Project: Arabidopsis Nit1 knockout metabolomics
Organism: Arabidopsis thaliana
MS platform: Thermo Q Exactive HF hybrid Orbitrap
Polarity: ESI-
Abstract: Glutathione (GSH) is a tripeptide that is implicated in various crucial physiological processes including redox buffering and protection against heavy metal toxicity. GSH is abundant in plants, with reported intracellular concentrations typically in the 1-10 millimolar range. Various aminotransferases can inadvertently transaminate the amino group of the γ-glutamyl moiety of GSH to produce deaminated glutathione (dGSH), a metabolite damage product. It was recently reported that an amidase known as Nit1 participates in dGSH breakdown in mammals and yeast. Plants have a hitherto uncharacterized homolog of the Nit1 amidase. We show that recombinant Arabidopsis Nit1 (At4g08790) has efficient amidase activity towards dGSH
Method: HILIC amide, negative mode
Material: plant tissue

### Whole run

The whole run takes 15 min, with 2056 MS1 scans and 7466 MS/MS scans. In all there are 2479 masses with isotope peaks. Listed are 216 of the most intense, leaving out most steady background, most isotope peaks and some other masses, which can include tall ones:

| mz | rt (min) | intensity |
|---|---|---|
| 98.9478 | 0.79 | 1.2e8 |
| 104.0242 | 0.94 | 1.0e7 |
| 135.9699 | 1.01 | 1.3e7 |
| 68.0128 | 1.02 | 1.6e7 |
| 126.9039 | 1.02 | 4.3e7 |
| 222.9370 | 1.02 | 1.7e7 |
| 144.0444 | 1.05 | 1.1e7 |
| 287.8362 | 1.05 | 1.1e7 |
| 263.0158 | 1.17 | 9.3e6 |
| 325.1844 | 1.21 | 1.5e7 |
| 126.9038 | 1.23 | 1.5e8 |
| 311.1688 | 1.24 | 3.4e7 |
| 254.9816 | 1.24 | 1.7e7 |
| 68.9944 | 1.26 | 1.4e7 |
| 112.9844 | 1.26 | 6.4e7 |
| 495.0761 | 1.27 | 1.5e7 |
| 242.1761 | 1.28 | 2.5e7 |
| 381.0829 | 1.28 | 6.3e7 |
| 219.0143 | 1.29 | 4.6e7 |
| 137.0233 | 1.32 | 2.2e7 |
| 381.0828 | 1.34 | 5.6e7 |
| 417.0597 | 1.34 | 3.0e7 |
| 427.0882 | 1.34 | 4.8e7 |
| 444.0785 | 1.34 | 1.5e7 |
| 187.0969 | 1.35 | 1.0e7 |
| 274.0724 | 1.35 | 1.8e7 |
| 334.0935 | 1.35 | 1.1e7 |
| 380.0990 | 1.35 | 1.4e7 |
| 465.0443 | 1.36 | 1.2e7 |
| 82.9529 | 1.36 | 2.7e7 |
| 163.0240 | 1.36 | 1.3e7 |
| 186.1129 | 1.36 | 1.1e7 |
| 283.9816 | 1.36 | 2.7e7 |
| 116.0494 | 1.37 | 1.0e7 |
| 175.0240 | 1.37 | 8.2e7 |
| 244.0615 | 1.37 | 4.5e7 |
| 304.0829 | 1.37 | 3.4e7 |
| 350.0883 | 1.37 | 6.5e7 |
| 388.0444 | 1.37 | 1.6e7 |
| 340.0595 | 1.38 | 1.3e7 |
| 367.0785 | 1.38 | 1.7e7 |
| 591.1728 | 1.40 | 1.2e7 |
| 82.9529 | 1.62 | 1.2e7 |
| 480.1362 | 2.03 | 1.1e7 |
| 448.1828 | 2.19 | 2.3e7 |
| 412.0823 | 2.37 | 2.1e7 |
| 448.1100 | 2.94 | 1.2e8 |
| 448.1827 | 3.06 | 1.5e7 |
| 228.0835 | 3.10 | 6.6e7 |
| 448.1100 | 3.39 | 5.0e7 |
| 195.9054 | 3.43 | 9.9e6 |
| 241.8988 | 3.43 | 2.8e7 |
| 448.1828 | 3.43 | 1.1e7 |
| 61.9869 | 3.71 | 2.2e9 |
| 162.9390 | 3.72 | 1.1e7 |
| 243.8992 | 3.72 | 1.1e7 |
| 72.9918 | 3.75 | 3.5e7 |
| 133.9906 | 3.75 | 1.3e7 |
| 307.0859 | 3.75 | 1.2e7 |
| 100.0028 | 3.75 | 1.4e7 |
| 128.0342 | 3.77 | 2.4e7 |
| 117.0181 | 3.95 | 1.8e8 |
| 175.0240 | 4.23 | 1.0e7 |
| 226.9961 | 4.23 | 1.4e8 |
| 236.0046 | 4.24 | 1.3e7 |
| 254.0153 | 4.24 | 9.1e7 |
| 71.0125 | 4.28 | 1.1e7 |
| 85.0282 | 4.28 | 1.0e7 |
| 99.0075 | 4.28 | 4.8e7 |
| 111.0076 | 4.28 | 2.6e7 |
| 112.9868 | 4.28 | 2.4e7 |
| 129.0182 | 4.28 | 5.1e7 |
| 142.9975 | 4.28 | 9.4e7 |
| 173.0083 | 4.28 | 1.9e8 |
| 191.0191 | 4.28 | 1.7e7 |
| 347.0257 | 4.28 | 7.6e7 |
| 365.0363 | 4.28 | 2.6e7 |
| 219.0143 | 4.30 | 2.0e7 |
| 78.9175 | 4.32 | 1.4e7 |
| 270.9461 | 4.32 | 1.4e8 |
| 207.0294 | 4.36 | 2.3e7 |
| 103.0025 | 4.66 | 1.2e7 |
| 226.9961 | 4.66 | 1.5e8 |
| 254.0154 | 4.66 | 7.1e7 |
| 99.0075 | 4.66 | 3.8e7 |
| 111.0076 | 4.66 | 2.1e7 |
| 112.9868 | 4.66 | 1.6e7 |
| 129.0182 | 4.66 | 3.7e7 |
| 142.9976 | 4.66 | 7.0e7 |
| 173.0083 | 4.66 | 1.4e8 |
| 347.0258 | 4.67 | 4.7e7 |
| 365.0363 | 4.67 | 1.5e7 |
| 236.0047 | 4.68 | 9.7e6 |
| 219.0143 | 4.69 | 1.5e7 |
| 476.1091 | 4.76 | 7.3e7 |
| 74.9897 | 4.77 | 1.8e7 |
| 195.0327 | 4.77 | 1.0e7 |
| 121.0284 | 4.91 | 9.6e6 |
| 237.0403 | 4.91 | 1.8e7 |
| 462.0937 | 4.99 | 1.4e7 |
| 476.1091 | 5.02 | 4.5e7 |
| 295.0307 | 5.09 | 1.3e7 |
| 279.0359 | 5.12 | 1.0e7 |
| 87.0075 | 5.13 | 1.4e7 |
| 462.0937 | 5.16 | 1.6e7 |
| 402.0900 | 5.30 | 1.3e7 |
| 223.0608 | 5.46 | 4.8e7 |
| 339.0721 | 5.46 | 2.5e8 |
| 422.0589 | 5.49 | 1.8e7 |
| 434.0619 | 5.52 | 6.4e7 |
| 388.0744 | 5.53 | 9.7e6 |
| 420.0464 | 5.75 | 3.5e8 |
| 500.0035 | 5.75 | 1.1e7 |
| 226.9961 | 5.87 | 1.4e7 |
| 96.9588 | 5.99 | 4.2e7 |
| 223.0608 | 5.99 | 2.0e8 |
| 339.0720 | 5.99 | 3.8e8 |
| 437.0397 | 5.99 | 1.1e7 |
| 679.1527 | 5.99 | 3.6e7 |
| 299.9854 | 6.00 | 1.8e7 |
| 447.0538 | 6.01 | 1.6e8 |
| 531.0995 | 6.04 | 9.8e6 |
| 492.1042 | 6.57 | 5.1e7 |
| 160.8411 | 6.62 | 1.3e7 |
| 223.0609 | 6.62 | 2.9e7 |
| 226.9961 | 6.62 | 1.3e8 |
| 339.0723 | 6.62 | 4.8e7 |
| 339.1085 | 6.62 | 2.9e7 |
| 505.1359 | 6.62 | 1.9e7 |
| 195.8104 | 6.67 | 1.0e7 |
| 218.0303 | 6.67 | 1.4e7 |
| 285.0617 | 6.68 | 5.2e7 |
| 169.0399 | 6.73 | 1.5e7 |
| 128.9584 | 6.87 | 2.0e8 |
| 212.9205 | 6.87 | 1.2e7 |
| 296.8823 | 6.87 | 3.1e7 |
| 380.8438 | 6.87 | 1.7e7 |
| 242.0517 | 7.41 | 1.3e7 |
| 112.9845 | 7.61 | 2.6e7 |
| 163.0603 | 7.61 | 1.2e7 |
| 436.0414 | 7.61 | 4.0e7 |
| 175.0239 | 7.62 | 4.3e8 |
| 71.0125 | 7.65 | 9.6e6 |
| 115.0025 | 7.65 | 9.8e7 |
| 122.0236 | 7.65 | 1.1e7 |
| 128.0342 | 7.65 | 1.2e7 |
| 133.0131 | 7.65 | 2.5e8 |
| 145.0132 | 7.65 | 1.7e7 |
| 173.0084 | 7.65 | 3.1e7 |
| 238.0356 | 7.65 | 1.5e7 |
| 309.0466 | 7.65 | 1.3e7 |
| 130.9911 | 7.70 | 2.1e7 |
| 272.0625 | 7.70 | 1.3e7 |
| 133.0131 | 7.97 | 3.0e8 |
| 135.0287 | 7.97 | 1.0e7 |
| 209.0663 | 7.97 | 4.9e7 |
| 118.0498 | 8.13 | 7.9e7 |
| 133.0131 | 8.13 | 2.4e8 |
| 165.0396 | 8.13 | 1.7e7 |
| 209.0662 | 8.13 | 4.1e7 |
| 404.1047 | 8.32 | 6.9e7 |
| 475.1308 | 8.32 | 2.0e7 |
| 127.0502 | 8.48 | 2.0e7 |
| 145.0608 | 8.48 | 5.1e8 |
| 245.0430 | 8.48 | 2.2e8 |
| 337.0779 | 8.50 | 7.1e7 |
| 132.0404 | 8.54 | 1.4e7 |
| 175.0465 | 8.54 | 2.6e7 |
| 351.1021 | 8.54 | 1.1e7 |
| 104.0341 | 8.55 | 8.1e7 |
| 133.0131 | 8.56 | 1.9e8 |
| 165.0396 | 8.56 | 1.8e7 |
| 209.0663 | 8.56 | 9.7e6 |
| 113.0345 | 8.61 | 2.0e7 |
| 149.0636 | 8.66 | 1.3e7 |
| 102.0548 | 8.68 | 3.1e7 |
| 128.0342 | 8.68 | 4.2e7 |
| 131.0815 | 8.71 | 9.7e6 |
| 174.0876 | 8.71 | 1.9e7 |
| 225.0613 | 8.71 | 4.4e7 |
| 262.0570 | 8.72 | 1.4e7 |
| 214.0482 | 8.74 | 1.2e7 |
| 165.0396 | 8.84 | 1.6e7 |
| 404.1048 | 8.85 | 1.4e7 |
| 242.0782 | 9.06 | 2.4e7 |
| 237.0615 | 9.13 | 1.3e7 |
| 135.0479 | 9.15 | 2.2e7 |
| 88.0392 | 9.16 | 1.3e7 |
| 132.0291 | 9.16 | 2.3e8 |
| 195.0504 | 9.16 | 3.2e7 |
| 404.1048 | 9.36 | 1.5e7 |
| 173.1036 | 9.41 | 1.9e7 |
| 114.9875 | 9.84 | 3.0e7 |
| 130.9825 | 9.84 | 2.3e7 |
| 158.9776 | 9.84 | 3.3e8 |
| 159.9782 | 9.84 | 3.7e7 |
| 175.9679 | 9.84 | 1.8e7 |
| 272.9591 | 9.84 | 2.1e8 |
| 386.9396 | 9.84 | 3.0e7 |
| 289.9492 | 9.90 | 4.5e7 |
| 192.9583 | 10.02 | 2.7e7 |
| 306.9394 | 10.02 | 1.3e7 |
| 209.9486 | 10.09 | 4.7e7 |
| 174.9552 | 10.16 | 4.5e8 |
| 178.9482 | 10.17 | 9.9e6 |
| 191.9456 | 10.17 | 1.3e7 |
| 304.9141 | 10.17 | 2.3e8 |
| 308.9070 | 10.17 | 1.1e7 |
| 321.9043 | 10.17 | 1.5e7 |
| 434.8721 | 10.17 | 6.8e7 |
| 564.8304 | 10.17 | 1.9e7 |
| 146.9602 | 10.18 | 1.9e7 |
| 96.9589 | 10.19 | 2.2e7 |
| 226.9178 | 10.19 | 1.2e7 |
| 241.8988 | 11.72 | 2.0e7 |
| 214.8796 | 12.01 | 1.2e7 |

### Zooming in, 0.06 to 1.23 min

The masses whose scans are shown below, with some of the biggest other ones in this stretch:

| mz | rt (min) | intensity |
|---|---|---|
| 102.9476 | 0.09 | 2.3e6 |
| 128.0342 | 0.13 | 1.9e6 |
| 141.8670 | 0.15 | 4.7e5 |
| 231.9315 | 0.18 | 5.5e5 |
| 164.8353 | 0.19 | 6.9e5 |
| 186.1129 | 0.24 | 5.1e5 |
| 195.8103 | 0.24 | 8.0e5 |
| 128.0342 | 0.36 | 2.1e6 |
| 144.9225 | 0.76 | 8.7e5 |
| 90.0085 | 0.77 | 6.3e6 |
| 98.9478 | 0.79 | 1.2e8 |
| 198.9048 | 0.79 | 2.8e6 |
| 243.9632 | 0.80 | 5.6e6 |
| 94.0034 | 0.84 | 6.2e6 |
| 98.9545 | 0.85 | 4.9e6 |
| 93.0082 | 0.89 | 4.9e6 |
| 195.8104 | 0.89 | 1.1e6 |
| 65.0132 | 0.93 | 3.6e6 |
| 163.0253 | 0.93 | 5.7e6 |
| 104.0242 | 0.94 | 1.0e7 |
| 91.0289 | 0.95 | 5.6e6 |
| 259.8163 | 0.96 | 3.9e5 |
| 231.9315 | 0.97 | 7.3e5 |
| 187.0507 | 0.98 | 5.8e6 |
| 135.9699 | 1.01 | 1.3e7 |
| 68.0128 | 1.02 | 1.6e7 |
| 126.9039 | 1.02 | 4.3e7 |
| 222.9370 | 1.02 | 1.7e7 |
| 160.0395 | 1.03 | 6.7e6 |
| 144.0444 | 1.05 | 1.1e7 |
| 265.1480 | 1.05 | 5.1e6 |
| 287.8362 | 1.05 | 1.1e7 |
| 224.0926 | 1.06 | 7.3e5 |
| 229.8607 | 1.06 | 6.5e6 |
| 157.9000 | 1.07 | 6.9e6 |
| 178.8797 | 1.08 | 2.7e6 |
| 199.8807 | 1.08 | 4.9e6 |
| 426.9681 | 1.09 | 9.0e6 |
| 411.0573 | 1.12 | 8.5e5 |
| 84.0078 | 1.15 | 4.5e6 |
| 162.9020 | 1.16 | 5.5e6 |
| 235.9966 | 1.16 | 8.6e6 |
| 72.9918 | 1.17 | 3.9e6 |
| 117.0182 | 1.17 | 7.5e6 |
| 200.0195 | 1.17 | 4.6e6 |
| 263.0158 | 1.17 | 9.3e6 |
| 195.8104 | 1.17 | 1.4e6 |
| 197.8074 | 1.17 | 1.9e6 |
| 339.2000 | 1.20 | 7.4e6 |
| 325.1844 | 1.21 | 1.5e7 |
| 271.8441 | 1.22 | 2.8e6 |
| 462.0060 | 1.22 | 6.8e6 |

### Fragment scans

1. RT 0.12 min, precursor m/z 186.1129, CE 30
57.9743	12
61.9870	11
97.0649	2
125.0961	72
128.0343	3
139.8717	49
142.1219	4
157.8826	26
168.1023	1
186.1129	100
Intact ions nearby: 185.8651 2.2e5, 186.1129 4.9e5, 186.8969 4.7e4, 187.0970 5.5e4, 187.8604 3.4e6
Ion formula C9H16NO3-; adduct and structure open.

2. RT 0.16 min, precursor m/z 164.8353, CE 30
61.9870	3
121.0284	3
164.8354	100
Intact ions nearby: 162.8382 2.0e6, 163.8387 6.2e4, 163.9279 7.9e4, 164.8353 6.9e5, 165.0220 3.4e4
Likely inorganic or metal-containing ion. This scan alone may not settle the call.

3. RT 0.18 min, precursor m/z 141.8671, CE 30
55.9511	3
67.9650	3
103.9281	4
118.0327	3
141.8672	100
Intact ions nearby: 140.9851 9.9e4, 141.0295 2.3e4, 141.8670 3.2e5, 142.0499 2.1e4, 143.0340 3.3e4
Likely inorganic or metal-containing ion.

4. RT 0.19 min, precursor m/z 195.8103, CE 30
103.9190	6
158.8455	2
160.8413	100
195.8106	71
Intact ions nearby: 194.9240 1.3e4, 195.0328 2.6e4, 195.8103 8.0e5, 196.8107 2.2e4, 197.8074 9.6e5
Likely inorganic or metal-containing ion.

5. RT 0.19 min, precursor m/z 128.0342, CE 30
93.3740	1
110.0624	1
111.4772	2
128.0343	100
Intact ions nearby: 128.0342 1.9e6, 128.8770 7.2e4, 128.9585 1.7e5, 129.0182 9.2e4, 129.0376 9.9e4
Tentative composition C5H6NO3-. This scan alone may not settle the call.

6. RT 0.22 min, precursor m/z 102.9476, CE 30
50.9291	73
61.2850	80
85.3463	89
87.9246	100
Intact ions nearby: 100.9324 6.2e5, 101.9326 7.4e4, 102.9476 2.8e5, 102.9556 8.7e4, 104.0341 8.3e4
Likely inorganic or metal-containing ion. This scan alone may not settle the call.

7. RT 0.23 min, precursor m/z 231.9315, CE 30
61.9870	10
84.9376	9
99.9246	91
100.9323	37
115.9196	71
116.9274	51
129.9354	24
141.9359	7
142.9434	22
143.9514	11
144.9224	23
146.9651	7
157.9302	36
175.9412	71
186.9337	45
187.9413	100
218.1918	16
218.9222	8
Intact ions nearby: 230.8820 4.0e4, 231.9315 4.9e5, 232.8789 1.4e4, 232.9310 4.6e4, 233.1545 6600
Likely inorganic or metal-containing ion.

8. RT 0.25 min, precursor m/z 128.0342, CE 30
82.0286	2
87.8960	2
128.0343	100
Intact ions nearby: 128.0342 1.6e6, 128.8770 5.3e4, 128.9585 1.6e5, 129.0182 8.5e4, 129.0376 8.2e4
Tentative composition C5H6NO3-. This scan alone may not settle the call.
Peaks: m/z 128.0343 C5H6NO3- precursor; m/z 82.0286 C4H4NO- (loss of CH2O2)

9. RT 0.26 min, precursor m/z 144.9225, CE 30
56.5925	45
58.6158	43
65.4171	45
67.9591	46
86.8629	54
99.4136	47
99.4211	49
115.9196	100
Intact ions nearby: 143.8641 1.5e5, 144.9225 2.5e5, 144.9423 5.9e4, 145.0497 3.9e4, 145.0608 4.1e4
Likely inorganic or metal-containing ion. This scan alone may not settle the call.

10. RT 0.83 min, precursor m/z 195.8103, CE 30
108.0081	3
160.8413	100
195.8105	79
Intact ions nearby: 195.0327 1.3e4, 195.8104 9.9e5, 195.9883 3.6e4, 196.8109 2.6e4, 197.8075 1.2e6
Likely inorganic or metal-containing ion. This scan alone may not settle the call.

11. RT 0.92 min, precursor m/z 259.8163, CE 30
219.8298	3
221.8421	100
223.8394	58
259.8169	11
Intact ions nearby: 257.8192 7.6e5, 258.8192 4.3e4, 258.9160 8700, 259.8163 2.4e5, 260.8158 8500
Likely inorganic or metal-containing ion.

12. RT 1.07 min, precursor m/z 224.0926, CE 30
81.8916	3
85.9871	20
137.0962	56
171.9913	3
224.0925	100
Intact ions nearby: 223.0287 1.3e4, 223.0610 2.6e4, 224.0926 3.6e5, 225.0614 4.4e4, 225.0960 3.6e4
Ion formula C11H14NO4-; adduct and structure open.
Peaks: m/z 224.0925 C11H14NO4- precursor; m/z 137.0962 C9H13O- (loss of C2HNO3); m/z 85.9871 C2NO3-

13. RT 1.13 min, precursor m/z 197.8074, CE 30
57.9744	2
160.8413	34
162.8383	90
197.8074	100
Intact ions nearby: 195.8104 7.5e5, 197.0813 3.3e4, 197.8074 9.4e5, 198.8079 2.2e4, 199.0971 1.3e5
Likely inorganic or metal-containing ion. This scan alone may not settle the call.

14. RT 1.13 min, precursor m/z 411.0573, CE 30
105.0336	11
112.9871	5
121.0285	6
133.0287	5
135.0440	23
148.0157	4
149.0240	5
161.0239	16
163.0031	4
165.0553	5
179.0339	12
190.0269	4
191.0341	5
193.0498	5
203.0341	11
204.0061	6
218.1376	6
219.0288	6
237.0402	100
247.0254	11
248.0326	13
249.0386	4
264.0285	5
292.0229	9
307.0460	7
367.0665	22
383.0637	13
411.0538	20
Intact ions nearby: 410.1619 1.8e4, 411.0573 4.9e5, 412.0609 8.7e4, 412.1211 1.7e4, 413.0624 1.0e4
Ranked ion formulas (unconfirmed): C14H19O12S- 0.32.

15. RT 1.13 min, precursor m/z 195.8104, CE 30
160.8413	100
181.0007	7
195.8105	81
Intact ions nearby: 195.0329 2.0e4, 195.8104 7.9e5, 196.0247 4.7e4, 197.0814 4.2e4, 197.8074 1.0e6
Likely inorganic or metal-containing ion.

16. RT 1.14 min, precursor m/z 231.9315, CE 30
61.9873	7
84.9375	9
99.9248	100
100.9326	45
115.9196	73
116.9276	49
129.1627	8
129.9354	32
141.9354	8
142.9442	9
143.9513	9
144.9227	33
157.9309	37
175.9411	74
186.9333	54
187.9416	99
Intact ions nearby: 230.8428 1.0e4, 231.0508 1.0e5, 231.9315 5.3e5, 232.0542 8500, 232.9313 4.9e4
Likely inorganic or metal-containing ion.

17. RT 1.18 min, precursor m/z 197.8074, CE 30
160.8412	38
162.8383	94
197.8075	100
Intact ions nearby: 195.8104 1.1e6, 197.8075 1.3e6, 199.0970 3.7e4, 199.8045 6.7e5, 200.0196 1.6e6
Likely inorganic or metal-containing ion. This scan alone may not settle the call.

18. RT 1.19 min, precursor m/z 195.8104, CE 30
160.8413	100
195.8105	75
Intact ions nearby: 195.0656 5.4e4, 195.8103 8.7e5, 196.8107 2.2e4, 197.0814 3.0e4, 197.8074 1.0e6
Likely inorganic or metal-containing ion.

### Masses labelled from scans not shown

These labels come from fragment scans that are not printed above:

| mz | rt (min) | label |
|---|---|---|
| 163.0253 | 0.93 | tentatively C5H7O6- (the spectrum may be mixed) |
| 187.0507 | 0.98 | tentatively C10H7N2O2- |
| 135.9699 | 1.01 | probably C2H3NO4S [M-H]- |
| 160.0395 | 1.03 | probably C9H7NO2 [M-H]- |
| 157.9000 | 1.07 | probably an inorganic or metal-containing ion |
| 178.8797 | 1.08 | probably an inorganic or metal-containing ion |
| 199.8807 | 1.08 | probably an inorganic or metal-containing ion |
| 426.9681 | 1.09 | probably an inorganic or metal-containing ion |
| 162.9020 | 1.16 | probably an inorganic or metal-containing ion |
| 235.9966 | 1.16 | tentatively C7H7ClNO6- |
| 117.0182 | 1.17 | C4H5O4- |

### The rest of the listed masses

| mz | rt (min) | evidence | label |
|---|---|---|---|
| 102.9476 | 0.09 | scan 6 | probably an inorganic or metal-containing ion |
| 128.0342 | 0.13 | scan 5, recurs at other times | tentatively C5H6NO3- (perhaps background, or a peak's tail) |
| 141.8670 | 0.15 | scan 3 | probably an inorganic or metal-containing ion |
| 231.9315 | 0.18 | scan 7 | probably an inorganic or metal-containing ion |
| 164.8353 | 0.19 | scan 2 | probably an inorganic or metal-containing ion |
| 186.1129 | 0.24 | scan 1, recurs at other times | probably C9H16NO3- (perhaps background, or a peak's tail) |
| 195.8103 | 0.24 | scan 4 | probably an inorganic or metal-containing ion |
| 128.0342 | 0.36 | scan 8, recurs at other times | tentatively C5H6NO3- (perhaps background, or a peak's tail) |
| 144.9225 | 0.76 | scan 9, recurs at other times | probably an inorganic or metal-containing ion (perhaps background, or a peak's tail) |
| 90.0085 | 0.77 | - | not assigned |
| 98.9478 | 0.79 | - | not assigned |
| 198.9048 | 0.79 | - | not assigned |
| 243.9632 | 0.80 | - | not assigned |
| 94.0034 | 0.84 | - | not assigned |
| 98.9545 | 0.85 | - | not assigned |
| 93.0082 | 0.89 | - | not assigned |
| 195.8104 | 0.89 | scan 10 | probably an inorganic or metal-containing ion |
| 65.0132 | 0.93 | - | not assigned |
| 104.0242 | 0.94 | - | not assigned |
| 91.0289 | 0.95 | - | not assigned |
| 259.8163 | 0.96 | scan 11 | probably an inorganic or metal-containing ion |
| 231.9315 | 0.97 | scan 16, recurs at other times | probably an inorganic or metal-containing ion (perhaps background, or a peak's tail) |
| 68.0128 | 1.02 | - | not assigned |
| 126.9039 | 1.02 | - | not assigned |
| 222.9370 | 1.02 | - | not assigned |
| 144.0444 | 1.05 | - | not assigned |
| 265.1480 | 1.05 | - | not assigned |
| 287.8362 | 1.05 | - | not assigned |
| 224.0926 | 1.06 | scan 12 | C11H14NO4- |
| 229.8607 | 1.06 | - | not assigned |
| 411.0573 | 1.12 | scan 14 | not assigned |
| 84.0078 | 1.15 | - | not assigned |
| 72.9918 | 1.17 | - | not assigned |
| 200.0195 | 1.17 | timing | probably [M-H]- of the molecule that gives 235.9966 (tentatively C7H7NO6) |
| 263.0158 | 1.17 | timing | probably [M+NO3]- of the molecule that gives 235.9966 (tentatively C7H7NO6) |
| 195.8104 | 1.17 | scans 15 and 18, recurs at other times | probably an inorganic or metal-containing ion (perhaps background, or a peak's tail) |
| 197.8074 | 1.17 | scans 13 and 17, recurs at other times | probably an inorganic or metal-containing ion (perhaps background, or a peak's tail) |
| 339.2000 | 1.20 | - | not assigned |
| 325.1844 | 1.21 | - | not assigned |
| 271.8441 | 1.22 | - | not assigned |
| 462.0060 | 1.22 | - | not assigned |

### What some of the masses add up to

- At 1.16 min, 3 masses probably come from one molecule, C7H7NO6: 235.9966 [M+Cl]-, 200.0195 [M-H]- and 263.0158 [M+NO3]-.